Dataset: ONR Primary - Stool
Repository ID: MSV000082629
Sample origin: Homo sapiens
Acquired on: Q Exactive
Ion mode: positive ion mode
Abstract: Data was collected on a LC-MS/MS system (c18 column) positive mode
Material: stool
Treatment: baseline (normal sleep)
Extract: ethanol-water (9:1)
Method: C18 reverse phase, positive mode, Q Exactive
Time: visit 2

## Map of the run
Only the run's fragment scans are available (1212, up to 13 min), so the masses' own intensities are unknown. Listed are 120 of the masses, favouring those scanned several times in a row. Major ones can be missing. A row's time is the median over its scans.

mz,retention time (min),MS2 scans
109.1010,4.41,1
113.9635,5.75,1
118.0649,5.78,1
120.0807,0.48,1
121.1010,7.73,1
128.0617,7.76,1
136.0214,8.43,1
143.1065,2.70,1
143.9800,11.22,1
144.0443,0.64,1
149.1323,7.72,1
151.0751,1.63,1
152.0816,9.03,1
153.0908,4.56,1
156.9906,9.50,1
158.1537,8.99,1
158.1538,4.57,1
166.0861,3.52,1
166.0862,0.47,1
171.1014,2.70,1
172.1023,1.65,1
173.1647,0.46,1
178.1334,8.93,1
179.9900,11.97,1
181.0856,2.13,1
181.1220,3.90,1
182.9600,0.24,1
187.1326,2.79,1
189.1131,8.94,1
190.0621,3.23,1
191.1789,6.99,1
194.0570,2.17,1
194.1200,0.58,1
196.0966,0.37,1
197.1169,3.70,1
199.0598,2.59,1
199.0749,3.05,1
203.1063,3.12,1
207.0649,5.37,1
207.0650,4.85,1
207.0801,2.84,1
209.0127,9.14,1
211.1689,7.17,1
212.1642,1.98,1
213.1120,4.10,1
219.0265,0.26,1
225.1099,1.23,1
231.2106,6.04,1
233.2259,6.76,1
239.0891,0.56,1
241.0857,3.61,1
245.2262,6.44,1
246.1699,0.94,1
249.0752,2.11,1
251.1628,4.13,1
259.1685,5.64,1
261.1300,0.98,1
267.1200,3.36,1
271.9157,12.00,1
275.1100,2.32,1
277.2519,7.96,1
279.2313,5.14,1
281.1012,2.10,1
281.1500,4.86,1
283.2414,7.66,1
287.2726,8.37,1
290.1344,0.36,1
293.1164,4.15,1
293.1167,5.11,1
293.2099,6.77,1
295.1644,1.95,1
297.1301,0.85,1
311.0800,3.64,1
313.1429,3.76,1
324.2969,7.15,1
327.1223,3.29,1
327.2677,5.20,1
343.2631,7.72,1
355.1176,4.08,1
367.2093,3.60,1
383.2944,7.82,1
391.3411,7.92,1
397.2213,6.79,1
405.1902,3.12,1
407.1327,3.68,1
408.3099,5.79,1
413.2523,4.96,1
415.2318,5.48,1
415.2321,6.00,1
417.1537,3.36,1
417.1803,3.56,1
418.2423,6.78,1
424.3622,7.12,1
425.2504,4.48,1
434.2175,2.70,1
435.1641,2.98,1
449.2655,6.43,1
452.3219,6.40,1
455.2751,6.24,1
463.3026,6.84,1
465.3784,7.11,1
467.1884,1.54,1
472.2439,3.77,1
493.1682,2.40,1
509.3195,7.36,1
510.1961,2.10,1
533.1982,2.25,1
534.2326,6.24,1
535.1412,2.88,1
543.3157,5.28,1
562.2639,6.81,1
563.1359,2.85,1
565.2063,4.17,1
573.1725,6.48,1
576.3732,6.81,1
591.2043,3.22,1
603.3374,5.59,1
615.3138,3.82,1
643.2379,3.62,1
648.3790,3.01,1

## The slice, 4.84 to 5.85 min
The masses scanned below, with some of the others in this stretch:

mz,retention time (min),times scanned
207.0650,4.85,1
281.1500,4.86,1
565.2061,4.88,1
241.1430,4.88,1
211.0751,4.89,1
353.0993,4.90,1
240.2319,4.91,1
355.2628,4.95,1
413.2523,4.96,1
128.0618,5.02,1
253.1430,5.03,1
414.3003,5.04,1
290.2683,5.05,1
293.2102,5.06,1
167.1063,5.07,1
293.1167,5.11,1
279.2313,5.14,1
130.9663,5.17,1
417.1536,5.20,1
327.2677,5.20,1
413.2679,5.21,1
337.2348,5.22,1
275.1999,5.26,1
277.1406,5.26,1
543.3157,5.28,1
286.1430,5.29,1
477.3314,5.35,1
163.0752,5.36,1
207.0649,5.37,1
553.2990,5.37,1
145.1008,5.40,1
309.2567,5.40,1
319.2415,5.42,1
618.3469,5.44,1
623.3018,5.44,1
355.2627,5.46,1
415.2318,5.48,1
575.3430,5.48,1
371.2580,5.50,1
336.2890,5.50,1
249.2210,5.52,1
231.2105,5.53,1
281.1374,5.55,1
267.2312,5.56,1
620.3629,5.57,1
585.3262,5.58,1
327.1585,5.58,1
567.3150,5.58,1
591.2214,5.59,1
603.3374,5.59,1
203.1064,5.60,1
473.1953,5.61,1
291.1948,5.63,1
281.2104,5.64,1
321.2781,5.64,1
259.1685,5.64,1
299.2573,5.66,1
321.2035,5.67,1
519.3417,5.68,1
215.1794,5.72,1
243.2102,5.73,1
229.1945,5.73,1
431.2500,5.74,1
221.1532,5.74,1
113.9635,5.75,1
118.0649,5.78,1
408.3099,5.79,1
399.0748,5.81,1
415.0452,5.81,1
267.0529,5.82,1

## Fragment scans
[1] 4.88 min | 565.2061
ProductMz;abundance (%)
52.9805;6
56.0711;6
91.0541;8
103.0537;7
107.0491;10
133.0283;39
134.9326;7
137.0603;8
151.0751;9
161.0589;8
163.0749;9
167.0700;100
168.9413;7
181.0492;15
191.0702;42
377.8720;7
Composition C31H33O10+; not identified further.
Peak formulas, by exact mass: 91.0541 C7H7+ | 103.0537 C8H7+ | 107.0491 C7H7O+ | 133.0283 C8H5O2+ | 137.0603 C8H9O2+ | 151.0751 C9H11O2+ | 161.0589 C10H9O2+ | 163.0749 C10H11O2+ | 167.0700 C9H11O3+ | 181.0492 C9H9O4+ | 191.0702 C11H11O3+

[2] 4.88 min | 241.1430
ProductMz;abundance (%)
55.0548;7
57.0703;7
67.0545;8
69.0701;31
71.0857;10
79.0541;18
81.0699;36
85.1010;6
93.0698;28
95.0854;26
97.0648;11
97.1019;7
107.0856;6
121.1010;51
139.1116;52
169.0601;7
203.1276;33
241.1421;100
Composition C13H21O4+; not identified further.
Peak formulas, by exact mass: 55.0548 C4H7+ loss of C9H14O4 | 57.0703 C4H9+ loss of C9H12O4 | 67.0545 C5H7+ loss of C8H14O4 | 69.0701 C5H9+ loss of C8H12O4 | 71.0857 C5H11+ loss of C8H10O4 | 79.0541 C6H7+ loss of C7H14O4 | 81.0699 C6H9+ loss of C7H12O4 | 85.1010 C6H13+ loss of C7H8O4 | 93.0698 C7H9+ loss of C6H12O4 | 95.0854 C7H11+ loss of C6H10O4 | 97.0648 C6H9O+ loss of C7H12O3 | 97.1019 C7H13+ loss of C6H8O4 | 107.0856 C8H11+ loss of C5H10O4 | 121.1010 C9H13+ loss of C4H8O4 | 139.1116 C9H15O+ loss of C4H6O3 | 203.1276 C10H19O4+ loss of C3H2 | 241.1421 C13H21O4+ (precursor)

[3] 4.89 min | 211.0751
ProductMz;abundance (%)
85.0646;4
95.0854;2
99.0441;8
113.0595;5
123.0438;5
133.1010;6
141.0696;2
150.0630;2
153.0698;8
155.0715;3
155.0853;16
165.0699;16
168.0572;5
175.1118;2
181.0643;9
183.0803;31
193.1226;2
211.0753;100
Composition C14H11O2+; not identified further.
Peak formulas, by exact mass: 123.0438 C7H7O2+ loss of C7H4 | 141.0696 C11H9+ loss of C3H2O2 | 153.0698 C12H9+ loss of C2H2O2 | 155.0853 C12H11+ loss of C2O2 | 165.0699 C13H9+ loss of CH2O2 | 168.0572 C12H8O+• | 181.0643 C13H9O+ loss of CH2O | 183.0803 C13H11O+ loss of CO | 211.0753 C14H11O2+ (precursor)

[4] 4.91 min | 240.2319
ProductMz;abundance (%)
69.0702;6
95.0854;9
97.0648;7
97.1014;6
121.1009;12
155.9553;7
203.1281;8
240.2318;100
Composition C15H30NO+; not identified further.
Peak formulas, by exact mass: 69.0702 C5H9+ loss of C10H21NO | 95.0854 C7H11+ loss of C8H19NO | 97.0648 C6H9O+ loss of C9H21N | 97.1014 C7H13+ loss of C8H17NO | 121.1009 C9H13+ | 240.2318 C15H30NO+ (precursor)

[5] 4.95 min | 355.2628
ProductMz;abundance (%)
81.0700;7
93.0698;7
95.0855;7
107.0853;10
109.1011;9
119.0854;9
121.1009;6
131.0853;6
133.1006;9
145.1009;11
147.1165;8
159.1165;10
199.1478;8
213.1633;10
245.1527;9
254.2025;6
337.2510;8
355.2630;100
Composition C24H35O2+; not identified further.
Peak formulas, by exact mass: 81.0700 C6H9+ | 93.0698 C7H9+ | 95.0855 C7H11+ | 107.0853 C8H11+ | 109.1011 C8H13+ | 119.0854 C9H11+ | 121.1009 C9H13+ | 131.0853 C10H11+ | 133.1006 C10H13+ | 145.1009 C11H13+ | 147.1165 C11H15+ | 159.1165 C12H15+ loss of C12H20O2 | 199.1478 C15H19+ loss of C9H16O2 | 213.1633 C16H21+ loss of C8H14O2 | 245.1527 C16H21O2+ loss of C8H14 | 254.2025 C19H26+• | 355.2630 C24H35O2+ (precursor)

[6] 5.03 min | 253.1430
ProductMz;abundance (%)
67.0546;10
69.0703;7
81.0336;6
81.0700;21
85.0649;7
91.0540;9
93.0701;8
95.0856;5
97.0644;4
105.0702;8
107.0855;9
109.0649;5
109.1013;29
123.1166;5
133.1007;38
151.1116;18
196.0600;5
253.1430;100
Composition C14H21O4+; not identified further.
Peak formulas, by exact mass: 67.0546 C5H7+ loss of C9H14O4 | 69.0703 C5H9+ loss of C9H12O4 | 81.0336 C5H5O+ loss of C9H16O3 | 81.0700 C6H9+ loss of C8H12O4 | 85.0649 C5H9O+ loss of C9H12O3 | 91.0540 C7H7+ loss of C7H14O4 | 93.0701 C7H9+ loss of C7H12O4 | 95.0856 C7H11+ loss of C7H10O4 | 97.0644 C6H9O+ loss of C8H12O3 | 105.0702 C8H9+ loss of C6H12O4 | 107.0855 C8H11+ loss of C6H10O4 | 109.0649 C7H9O+ loss of C7H12O3 | 109.1013 C8H13+ loss of C6H8O4 | 123.1166 C9H15+ loss of C5H6O4 | 133.1007 C10H13+ loss of C4H8O4 | 151.1116 C10H15O+ loss of C4H6O3 | 253.1430 C14H21O4+ (precursor)

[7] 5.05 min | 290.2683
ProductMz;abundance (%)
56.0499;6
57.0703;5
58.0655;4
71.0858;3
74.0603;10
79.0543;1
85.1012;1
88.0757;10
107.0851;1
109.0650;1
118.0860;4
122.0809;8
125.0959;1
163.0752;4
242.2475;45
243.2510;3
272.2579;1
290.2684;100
Composition C16H36NO3+; not identified further. Likely class: Organonitrogen compounds.
Peak formulas, by exact mass: 56.0499 C3H6N+ | 57.0703 C4H9+ | 58.0655 C3H8N+ | 71.0858 C5H11+ | 74.0603 C3H8NO+ | 88.0757 C4H10NO+ | 118.0860 C5H12NO2+ loss of C11H24O | 122.0809 C4H12NO3+ loss of C12H24 | 242.2475 C15H32NO+ loss of CH4O2 | 290.2684 C16H36NO3+ (precursor)

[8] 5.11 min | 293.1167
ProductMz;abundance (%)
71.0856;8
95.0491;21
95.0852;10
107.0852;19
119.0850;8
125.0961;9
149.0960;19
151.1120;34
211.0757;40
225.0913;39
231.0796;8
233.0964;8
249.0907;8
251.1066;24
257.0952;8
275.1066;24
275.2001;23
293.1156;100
Composition C19H17O3+; not identified further.
Peak formulas, by exact mass: 95.0491 C6H7O+ loss of C13H10O2 | 95.0852 C7H11+ loss of C12H6O3 | 107.0852 C8H11+ loss of C11H6O3 | 119.0850 C9H11+ loss of C10H6O3 | 211.0757 C14H11O2+ loss of C5H6O | 225.0913 C15H13O2+ loss of C4H4O | 231.0796 C17H11O+ loss of C2H6O2 | 233.0964 C17H13O+ loss of C2H4O2 | 249.0907 C17H13O2+ loss of C2H4O | 251.1066 C17H15O2+ loss of C2H2O | 257.0952 C19H13O+ loss of 2 H2O | 275.1066 C19H15O2+ loss of H2O | 293.1156 C19H17O3+ (precursor)

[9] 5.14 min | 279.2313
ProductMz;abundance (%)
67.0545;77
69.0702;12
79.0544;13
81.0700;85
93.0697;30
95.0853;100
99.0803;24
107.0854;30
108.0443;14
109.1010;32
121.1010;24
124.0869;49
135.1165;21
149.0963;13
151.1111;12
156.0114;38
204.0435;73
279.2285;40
Composition C18H31O2+; not identified further.
Peak formulas, by exact mass: 67.0545 C5H7+ | 69.0702 C5H9+ | 79.0544 C6H7+ | 81.0700 C6H9+ loss of C12H22O2 | 93.0697 C7H9+ loss of C11H22O2 | 95.0853 C7H11+ loss of C11H20O2 | 99.0803 C6H11O+ loss of C12H20O | 107.0854 C8H11+ loss of C10H20O2 | 109.1010 C8H13+ loss of C10H18O2 | 121.1010 C9H13+ loss of C9H18O2 | 135.1165 C10H15+ loss of C8H16O2 | 149.0963 C10H13O+ loss of C8H18O | 151.1111 C10H15O+ loss of C8H16O | 279.2285 C18H31O2+ (precursor)

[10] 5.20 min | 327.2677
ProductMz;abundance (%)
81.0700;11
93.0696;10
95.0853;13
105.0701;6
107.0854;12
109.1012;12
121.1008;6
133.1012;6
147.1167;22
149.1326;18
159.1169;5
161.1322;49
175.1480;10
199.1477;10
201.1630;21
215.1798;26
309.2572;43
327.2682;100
Composition C23H35O+; not identified further. Likely class: Steroids and steroid derivatives.
Candidates for C23H34O [M+H]+, with the chance of each: 0.07 C=C1C=CCC23CCC4C(CCC5CC(O)CCC54C)C2CCC13 | 0.06 C#CC(C)C1CCC2C3CC=C4CC(O)CCC4(C)C3CCC12C | 0.03 CC1CC(O)CC2CCC3=C4CCC5CCCCC5C4=CCC3C12 | 0.84 something else
Peak formulas, by exact mass: 81.0700 C6H9+ | 93.0696 C7H9+ | 95.0853 C7H11+ | 105.0701 C8H9+ | 107.0854 C8H11+ | 109.1012 C8H13+ | 121.1008 C9H13+ | 133.1012 C10H13+ loss of C13H22O | 147.1167 C11H15+ loss of C12H20O | 149.1326 C11H17+ loss of C12H18O | 159.1169 C12H15+ loss of C11H20O | 161.1322 C12H17+ loss of C11H18O | 175.1480 C13H19+ loss of C10H16O | 199.1477 C15H19+ loss of C8H16O | 201.1630 C15H21+ loss of C8H14O | 215.1798 C16H23+ loss of C7H12O | 309.2572 C23H33+ loss of H2O | 327.2682 C23H35O+ (precursor)

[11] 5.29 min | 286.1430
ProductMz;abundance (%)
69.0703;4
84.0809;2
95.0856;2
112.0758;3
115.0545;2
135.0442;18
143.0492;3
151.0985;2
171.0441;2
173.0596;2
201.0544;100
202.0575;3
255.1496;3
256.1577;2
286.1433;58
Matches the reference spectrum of Piperine. Formula C17H19NO3, ion [M+H]+, structure O=C(C=CC=Cc1ccc2c(c1)OCO2)N1CCCCC1.
Peak formulas, by exact mass: 84.0809 C5H10N+ tetrahydropyridinium (piperidine type) | 112.0758 C6H10NO+ (piece *C(=O)N1CCCCC1) | 115.0545 C9H7+ loss of C8H13NO3 | 135.0442 C8H7O2+ loss of C9H13NO | 143.0492 C10H7O+ loss of C7H13NO2 | 171.0441 C11H7O2+ loss of C6H13NO | 173.0596 C11H9O2+ (piece *C=CC=Cc1ccc2c(c1)OCO2) | 201.0544 C12H9O3+ (piece *C(=O)C=CC=Cc1ccc2c(c1)OCO2) | 286.1433 C17H20NO3+ (precursor)

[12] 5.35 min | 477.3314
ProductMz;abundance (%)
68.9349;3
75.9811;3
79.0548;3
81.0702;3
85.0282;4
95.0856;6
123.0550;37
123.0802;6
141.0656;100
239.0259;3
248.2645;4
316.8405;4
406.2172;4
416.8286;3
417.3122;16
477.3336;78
Ion formula probably C27H45N2O5+.
Peak formulas, by exact mass: 85.0282 C4H5O2+ | 95.0856 C7H11+ | 123.0550 C6H7N2O+ | 123.0802 C8H11O+ | 141.0656 C6H9N2O2+ | 417.3122 C25H41N2O3+ loss of C2H4O2 | 477.3336 C27H45N2O5+ (precursor)

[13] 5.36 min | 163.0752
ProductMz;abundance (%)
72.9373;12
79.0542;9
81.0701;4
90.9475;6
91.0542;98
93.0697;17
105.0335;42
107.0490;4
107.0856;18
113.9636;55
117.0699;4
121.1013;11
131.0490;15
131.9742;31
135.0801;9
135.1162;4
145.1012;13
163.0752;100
Composition C10H11O2+; not identified further.
Peak formulas, by exact mass: 79.0542 C6H7+ loss of C4H4O2 | 81.0701 C6H9+ loss of C4H2O2 | 91.0542 C7H7+ loss of C3H4O2 | 93.0697 C7H9+ loss of C3H2O2 | 105.0335 C7H5O+ loss of C3H6O | 107.0490 C7H7O+ loss of C3H4O | 107.0856 C8H11+ loss of C2O2 | 117.0699 C9H9+ loss of CH2O2 | 131.0490 C9H7O+ loss of CH4O | 135.0801 C9H11O+ loss of CO | 163.0752 C10H11O2+ (precursor)

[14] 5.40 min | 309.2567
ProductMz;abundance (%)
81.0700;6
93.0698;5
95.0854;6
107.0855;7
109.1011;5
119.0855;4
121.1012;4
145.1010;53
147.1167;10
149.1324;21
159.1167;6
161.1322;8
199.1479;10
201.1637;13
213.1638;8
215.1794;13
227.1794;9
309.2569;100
Composition C23H33+; not identified further. May be an in-source fragment.
Peak formulas, by exact mass: 81.0700 C6H9+ | 93.0698 C7H9+ | 95.0854 C7H11+ | 107.0855 C8H11+ | 109.1011 C8H13+ | 119.0855 C9H11+ loss of C14H22 | 121.1012 C9H13+ loss of C14H20 | 145.1010 C11H13+ loss of C12H20 | 147.1167 C11H15+ loss of C12H18 | 149.1324 C11H17+ loss of C12H16 | 159.1167 C12H15+ loss of C11H18 | 161.1322 C12H17+ loss of C11H16 | 199.1479 C15H19+ loss of C8H14 | 201.1637 C15H21+ loss of C8H12 | 213.1638 C16H21+ loss of C7H12 | 215.1794 C16H23+ loss of C7H10 | 227.1794 C17H23+ loss of C6H10 | 309.2569 C23H33+ (precursor)

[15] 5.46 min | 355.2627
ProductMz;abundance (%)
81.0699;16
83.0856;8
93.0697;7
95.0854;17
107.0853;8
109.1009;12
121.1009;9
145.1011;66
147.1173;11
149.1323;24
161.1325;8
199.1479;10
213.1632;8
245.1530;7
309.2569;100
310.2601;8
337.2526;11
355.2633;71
Composition C24H35O2+; not identified further. Likely class: Steroids and steroid derivatives.
Peak formulas, by exact mass: 81.0699 C6H9+ | 83.0856 C6H11+ | 93.0697 C7H9+ | 95.0854 C7H11+ | 107.0853 C8H11+ | 109.1009 C8H13+ | 121.1009 C9H13+ | 145.1011 C11H13+ | 147.1173 C11H15+ | 149.1323 C11H17+ | 161.1325 C12H17+ loss of C12H18O2 | 199.1479 C15H19+ loss of C9H16O2 | 213.1632 C16H21+ loss of C8H14O2 | 245.1530 C16H21O2+ loss of C8H14 | 309.2569 C23H33+ loss of CH2O2 | 337.2526 C24H33O+ loss of H2O | 355.2633 C24H35O2+ (precursor)

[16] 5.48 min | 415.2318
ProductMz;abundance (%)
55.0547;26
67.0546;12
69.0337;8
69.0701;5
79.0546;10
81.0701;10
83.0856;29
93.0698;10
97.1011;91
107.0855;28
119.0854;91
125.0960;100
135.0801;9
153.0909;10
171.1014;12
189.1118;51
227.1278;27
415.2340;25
Composition C21H35O8+; not identified further.
Peak formulas, by exact mass: 55.0547 C4H7+ | 67.0546 C5H7+ | 69.0337 C4H5O+ | 69.0701 C5H9+ | 79.0546 C6H7+ | 81.0701 C6H9+ | 83.0856 C6H11+ | 93.0698 C7H9+ | 97.1011 C7H13+ | 107.0855 C8H11+ | 119.0854 C9H11+ | 125.0960 C8H13O+ | 135.0801 C9H11O+ | 153.0909 C9H13O2+ | 171.1014 C9H15O3+ | 189.1118 C9H17O4+ | 227.1278 C12H19O4+ loss of C9H16O4 | 415.2340 C21H35O8+ (precursor)

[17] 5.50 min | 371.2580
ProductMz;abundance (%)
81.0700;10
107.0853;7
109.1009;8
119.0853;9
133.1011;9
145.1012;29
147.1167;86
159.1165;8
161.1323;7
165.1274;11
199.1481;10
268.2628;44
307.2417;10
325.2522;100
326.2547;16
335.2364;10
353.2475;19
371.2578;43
Composition C24H35O3+; not identified further. Likely class: Steroids and steroid derivatives.
Candidates for C24H36O4 [M+H-H2O]+, with the chance of each: 0.42 3,12-Diketocholanic acid, CC(CCC(=O)O)C1CCC2C3CCC4CC(=O)CCC4(C)C3CC(=O)C12C | 0.58 something else
Peak formulas, by exact mass: 81.0700 C6H9+ | 107.0853 C8H11+ | 109.1009 C8H13+ | 119.0853 C9H11+ | 133.1011 C10H13+ | 145.1012 C11H13+ | 147.1167 C11H15+ | 159.1165 C12H15+ | 161.1323 C12H17+ | 165.1274 C11H17O+ | 199.1481 C15H19+ loss of C9H16O3 | 307.2417 C23H31+ loss of CH2O2 + H2O | 325.2522 C23H33O+ loss of CH2O2 | 335.2364 C24H31O+ loss of 2 H2O | 353.2475 C24H33O2+ loss of H2O | 371.2578 C24H35O3+ (precursor)

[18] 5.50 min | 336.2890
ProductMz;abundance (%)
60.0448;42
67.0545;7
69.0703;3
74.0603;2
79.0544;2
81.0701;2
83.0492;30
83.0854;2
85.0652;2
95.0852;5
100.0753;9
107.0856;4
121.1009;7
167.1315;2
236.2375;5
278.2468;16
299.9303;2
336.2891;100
Composition C21H38NO2+; not identified further.
Peak formulas, by exact mass: 60.0448 C2H6NO+ | 67.0545 C5H7+ | 69.0703 C5H9+ | 74.0603 C3H8NO+ | 79.0544 C6H7+ | 81.0701 C6H9+ | 83.0492 C5H7O+ | 83.0854 C6H11+ | 85.0652 C5H9O+ | 95.0852 C7H11+ | 100.0753 C5H10NO+ | 107.0856 C8H11+ | 121.1009 C9H13+ | 236.2375 C16H30N+ loss of C5H8O2 | 278.2468 C18H32NO+ loss of C3H6O | 336.2891 C21H38NO2+ (precursor)

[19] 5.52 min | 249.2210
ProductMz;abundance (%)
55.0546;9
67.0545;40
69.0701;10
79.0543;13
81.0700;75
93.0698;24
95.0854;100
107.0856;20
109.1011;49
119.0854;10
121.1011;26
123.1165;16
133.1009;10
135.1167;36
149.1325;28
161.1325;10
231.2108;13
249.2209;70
Composition C17H29O+; not identified further.
Peak formulas, by exact mass: 55.0546 C4H7+ loss of C13H22O | 67.0545 C5H7+ loss of C12H22O | 69.0701 C5H9+ loss of C12H20O | 79.0543 C6H7+ loss of C11H22O | 81.0700 C6H9+ loss of C11H20O | 93.0698 C7H9+ loss of C10H20O | 95.0854 C7H11+ loss of C10H18O | 107.0856 C8H11+ loss of C9H18O | 109.1011 C8H13+ loss of C9H16O | 119.0854 C9H11+ loss of C8H18O | 121.1011 C9H13+ loss of C8H16O | 123.1165 C9H15+ loss of C8H14O | 133.1009 C10H13+ loss of C7H16O | 135.1167 C10H15+ loss of C7H14O | 149.1325 C11H17+ loss of C6H12O | 161.1325 C12H17+ loss of C5H12O | 231.2108 C17H27+ loss of H2O | 249.2209 C17H29O+ (precursor)

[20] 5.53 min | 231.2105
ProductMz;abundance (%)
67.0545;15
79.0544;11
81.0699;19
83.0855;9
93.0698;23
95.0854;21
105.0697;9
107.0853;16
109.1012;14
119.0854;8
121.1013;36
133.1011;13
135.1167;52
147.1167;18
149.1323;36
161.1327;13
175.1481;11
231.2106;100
Composition C17H27+; not identified further.
Candidates for C17H28O [M+H-H2O]+, with the chance of each: 0.05 OC1(C2CCC3CCCCC3C2)C2CCCCC21 | 0.05 8-(cyclohepten-1-yl)spiro[4.5]decan-8-ol, OC1(C2=CCCCCC2)CCC2(CCCC2)CC1 | 0.04 di(cycloocten-1-yl)methanol, OC(C1=CCCCCCC1)C1=CCCCCCC1 | 0.86 something else
Peak formulas, by exact mass: 67.0545 C5H7+ loss of C12H20 | 79.0544 C6H7+ loss of C11H20 | 81.0699 C6H9+ loss of C11H18 | 83.0855 C6H11+ loss of C11H16 | 93.0698 C7H9+ loss of C10H18 | 95.0854 C7H11+ loss of C10H16 | 105.0697 C8H9+ loss of C9H18 | 107.0853 C8H11+ loss of C9H16 | 109.1012 C8H13+ loss of C9H14 | 119.0854 C9H11+ loss of C8H16 | 121.1013 C9H13+ loss of C8H14 | 133.1011 C10H13+ loss of C7H14 | 135.1167 C10H15+ loss of C7H12 | 147.1167 C11H15+ loss of C6H12 | 149.1323 C11H17+ loss of C6H10 | 161.1327 C12H17+ loss of C5H10 | 175.1481 C13H19+ loss of C4H8 | 231.2106 C17H27+ (precursor)

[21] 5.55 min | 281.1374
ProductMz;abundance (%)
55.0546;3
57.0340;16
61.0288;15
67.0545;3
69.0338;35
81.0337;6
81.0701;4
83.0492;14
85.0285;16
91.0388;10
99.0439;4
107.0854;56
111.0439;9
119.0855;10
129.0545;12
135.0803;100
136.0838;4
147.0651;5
Composition C15H21O5+; not identified further.
Candidates for C15H22O6 [M+H-H2O]+, with the chance of each: 0.27 Cc1ccc(C2OC(CO)C(O)C(C(O)CO)O2)cc1C | 0.09 Cc1ccc(C2OCC(O)C(C(O)C(O)CO)O2)cc1C | 0.07 Cc1ccc(C2OCC(O)C(C(O)C(O)CO)O2)c(C)c1 | 0.57 something else
Peak formulas, by exact mass: 57.0340 C3H5O+ | 61.0288 C2H5O2+ | 69.0338 C4H5O+ | 81.0337 C5H5O+ | 81.0701 C6H9+ | 83.0492 C5H7O+ loss of C10H14O4 | 85.0285 C4H5O2+ loss of C11H16O3 | 91.0388 C3H7O3+ loss of C12H14O2 | 107.0854 C8H11+ loss of C7H10O5 | 111.0439 C6H7O2+ loss of C9H14O3 | 119.0855 C9H11+ loss of C6H10O5 | 129.0545 C6H9O3+ loss of C9H12O2 | 135.0803 C9H11O+ loss of C6H10O4 | 147.0651 C6H11O4+ loss of C9H10O

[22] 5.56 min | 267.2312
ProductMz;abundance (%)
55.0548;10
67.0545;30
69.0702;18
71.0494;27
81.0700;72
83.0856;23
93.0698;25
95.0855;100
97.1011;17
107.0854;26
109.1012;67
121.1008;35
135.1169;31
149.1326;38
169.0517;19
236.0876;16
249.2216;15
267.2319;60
Composition C17H31O2+; not identified further.
Peak formulas, by exact mass: 55.0548 C4H7+ | 67.0545 C5H7+ | 69.0702 C5H9+ loss of C12H22O2 | 71.0494 C4H7O+ loss of C13H24O | 81.0700 C6H9+ loss of C11H22O2 | 83.0856 C6H11+ loss of C11H20O2 | 93.0698 C7H9+ loss of C10H22O2 | 95.0855 C7H11+ loss of C10H20O2 | 97.1011 C7H13+ loss of C10H18O2 | 107.0854 C8H11+ loss of C9H20O2 | 109.1012 C8H13+ loss of C9H18O2 | 121.1008 C9H13+ loss of C8H18O2 | 135.1169 C10H15+ loss of C7H16O2 | 149.1326 C11H17+ loss of C6H14O2 | 249.2216 C17H29O+ loss of H2O | 267.2319 C17H31O2+ (precursor)

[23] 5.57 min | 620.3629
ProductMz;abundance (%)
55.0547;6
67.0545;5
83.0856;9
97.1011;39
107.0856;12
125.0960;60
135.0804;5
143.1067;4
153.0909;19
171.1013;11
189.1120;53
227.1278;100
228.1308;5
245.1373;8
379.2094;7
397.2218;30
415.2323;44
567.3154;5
Ion formula probably C30H54NO12+.
Peak formulas, by exact mass: 55.0547 C4H7+ | 67.0545 C5H7+ | 83.0856 C6H11+ | 97.1011 C7H13+ | 107.0856 C8H11+ | 125.0960 C8H13O+ | 135.0804 C9H11O+ | 143.1067 C8H15O2+ | 153.0909 C9H13O2+ | 171.1013 C9H15O3+ | 189.1120 C9H17O4+ | 227.1278 C12H19O4+ | 245.1373 C12H21O5+ | 397.2218 C21H33O7+ | 415.2323 C21H35O8+ | 567.3154 C30H47O10+ loss of 2 H2O + NH3

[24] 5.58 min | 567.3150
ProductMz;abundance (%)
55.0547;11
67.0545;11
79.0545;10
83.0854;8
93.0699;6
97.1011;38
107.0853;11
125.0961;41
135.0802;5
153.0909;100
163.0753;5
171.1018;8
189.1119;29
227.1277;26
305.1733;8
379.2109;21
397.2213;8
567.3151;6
Ion formula probably C30H47O10+. This ion alone may not settle the call.
Peak formulas, by exact mass: 55.0547 C4H7+ | 67.0545 C5H7+ | 79.0545 C6H7+ | 83.0854 C6H11+ | 93.0699 C7H9+ | 97.1011 C7H13+ | 107.0853 C8H11+ | 125.0961 C8H13O+ | 135.0802 C9H11O+ | 153.0909 C9H13O2+ | 163.0753 C10H11O2+ | 171.1018 C9H15O3+ | 189.1119 C9H17O4+ | 227.1277 C12H19O4+ | 379.2109 C21H31O6+ loss of C9H16O4 | 397.2213 C21H33O7+ loss of C9H14O3 | 567.3151 C30H47O10+ (precursor)

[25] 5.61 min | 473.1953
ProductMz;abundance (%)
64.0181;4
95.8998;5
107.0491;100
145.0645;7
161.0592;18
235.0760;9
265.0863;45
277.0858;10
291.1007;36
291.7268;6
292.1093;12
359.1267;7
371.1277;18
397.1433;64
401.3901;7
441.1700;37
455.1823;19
Level 4: C29H29O6+.
Peak formulas, by exact mass: 107.0491 C7H7O+ | 145.0645 C10H9O+ | 161.0592 C10H9O2+ | 235.0760 C16H11O2+ | 265.0863 C17H13O3+ | 277.0858 C18H13O3+ loss of C11H16O3 | 291.1007 C19H15O3+ loss of C10H14O3 | 292.1093 C19H16O3+• | 359.1267 C23H19O4+ loss of C6H10O2 | 371.1277 C24H19O4+ loss of C5H10O2 | 397.1433 C26H21O4+ loss of C3H8O2 | 441.1700 C28H25O5+ loss of CH4O

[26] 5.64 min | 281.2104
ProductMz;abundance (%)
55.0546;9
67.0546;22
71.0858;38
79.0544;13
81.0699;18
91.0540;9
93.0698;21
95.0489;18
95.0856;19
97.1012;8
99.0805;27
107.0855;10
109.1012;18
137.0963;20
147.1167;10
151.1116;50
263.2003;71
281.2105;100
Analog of FA 18:2;O; mass difference -16.0313, -CH4. 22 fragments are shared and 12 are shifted. That gives C17H28O3 ([M+H]+). Treat the relationship as a lead only.
Peak formulas, by exact mass: 55.0546 C4H7+ | 67.0546 C5H7+ | 71.0858 C5H11+ | 79.0544 C6H7+ | 81.0699 C6H9+ | 91.0540 C7H7+ loss of C10H22O3 | 93.0698 C7H9+ loss of C10H20O3 | 95.0489 C6H7O+ loss of C11H22O2 | 95.0856 C7H11+ loss of C10H18O3 | 97.1012 C7H13+ loss of C10H16O3 | 99.0805 C6H11O+ loss of C11H18O2 | 107.0855 C8H11+ loss of C9H18O3 | 109.1012 C8H13+ loss of C9H16O3 | 137.0963 C9H13O+ loss of C8H16O2 | 147.1167 C11H15+ loss of C6H14O3 | 151.1116 C10H15O+ loss of C7H14O2 | 263.2003 C17H27O2+ loss of H2O | 281.2105 C17H29O3+ (precursor)

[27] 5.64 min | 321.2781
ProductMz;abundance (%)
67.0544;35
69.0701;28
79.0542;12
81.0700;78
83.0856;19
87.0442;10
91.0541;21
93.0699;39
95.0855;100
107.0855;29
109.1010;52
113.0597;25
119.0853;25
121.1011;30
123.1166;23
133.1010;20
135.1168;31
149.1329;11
A weak lead: FA 20:2;O methyl ester, C21H38O3, [M+H-H2O]+.
Peak formulas, by exact mass: 67.0544 C5H7+ | 69.0701 C5H9+ | 79.0542 C6H7+ | 81.0700 C6H9+ | 83.0856 C6H11+ | 87.0442 C4H7O2+ | 91.0541 C7H7+ | 93.0699 C7H9+ | 95.0855 C7H11+ | 107.0855 C8H11+ | 109.1010 C8H13+ | 113.0597 C6H9O2+ | 119.0853 C9H11+ | 121.1011 C9H13+ | 123.1166 C9H15+ loss of C12H22O2 | 133.1010 C10H13+ loss of C11H24O2 | 135.1168 C10H15+ loss of C11H22O2 | 149.1329 C11H17+ loss of C10H20O2

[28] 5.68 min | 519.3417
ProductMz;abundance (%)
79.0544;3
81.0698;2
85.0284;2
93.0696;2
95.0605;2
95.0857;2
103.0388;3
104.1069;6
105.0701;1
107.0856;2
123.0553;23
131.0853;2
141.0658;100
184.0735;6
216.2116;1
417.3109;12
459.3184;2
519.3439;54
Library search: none. Tentative formulas, best first: C29H47N2O6+ 0.60. Under C29H47N2O6+: fragment formulas: 417.3109 C25H41N2O3+, 141.0658 C6H9N2O2+, 123.0553 C6H7N2O+, 104.1069 C5H14NO+.

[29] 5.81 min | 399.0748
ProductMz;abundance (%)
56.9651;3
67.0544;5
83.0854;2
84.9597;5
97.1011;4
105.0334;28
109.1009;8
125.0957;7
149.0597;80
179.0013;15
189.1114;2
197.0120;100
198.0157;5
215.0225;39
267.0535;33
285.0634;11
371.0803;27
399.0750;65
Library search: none. Formula: undetermined. Neutral losses: CO to 371.0803. By mass alone: 125.0957 C8H13O+, 109.1009 C8H13+.

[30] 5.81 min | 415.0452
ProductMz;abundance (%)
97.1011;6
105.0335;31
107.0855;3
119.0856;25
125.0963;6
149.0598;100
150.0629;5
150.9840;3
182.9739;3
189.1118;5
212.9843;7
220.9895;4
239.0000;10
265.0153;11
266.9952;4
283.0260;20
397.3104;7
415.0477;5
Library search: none. Formula: undetermined. By mass alone: 125.0963 C8H13O+, 119.0856 C9H11+, 97.1011 C7H13+.

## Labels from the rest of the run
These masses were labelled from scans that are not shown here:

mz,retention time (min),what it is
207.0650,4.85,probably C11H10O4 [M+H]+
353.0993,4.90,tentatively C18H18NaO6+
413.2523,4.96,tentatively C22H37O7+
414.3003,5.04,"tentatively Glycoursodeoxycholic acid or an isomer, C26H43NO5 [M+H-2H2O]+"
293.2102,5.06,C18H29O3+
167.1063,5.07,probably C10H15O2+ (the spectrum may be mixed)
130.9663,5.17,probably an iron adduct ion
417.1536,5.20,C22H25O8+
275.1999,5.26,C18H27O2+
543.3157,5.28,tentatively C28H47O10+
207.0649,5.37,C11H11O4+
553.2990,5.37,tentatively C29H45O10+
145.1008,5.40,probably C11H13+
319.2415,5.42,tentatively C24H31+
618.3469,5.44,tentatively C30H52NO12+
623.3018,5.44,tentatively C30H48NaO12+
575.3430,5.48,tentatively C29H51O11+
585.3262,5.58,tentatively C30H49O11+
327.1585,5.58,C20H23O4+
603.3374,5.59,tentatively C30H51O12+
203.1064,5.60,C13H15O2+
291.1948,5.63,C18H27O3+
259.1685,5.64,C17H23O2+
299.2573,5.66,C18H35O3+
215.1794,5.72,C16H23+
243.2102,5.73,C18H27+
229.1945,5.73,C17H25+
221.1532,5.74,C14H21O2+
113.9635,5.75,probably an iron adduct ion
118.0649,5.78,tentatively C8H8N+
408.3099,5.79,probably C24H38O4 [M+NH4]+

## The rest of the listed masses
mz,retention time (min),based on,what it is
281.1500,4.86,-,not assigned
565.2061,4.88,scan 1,C31H33O10+
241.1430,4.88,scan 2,C13H21O4+
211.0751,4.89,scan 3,C14H11O2+
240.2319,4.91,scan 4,C15H30NO+
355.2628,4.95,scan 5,C24H35O2+
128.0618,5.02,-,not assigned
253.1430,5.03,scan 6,C14H21O4+
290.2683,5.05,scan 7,C16H36NO3+
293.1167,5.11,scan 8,C19H17O3+
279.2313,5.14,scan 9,C18H31O2+
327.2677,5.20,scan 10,C23H35O+
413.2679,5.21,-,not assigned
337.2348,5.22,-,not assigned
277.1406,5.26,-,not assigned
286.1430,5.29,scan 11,"putatively Piperine, C17H19NO3 [M+H]+"
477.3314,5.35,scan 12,tentatively C27H45N2O5+
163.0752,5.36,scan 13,C10H11O2+
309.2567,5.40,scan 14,probably C23H33+
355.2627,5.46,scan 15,C24H35O2+
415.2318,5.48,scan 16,C21H35O8+
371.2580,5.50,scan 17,C24H35O3+
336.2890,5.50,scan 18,C21H38NO2+
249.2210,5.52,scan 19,C17H29O+
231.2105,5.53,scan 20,C17H27+
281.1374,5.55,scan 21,C15H21O5+
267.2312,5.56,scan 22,C17H31O2+
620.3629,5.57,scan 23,tentatively C30H54NO12+
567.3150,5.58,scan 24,tentatively C30H47O10+
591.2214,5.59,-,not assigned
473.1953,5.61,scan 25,C29H29O6+
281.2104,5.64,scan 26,probably C17H28O3 [M+H]+
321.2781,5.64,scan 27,"tentatively FA 20:2;O methyl ester, C21H38O3 [M+H-H2O]+"
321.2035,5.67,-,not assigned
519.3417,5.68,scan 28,not assigned
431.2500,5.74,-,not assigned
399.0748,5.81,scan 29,not assigned
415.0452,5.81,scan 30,not assigned
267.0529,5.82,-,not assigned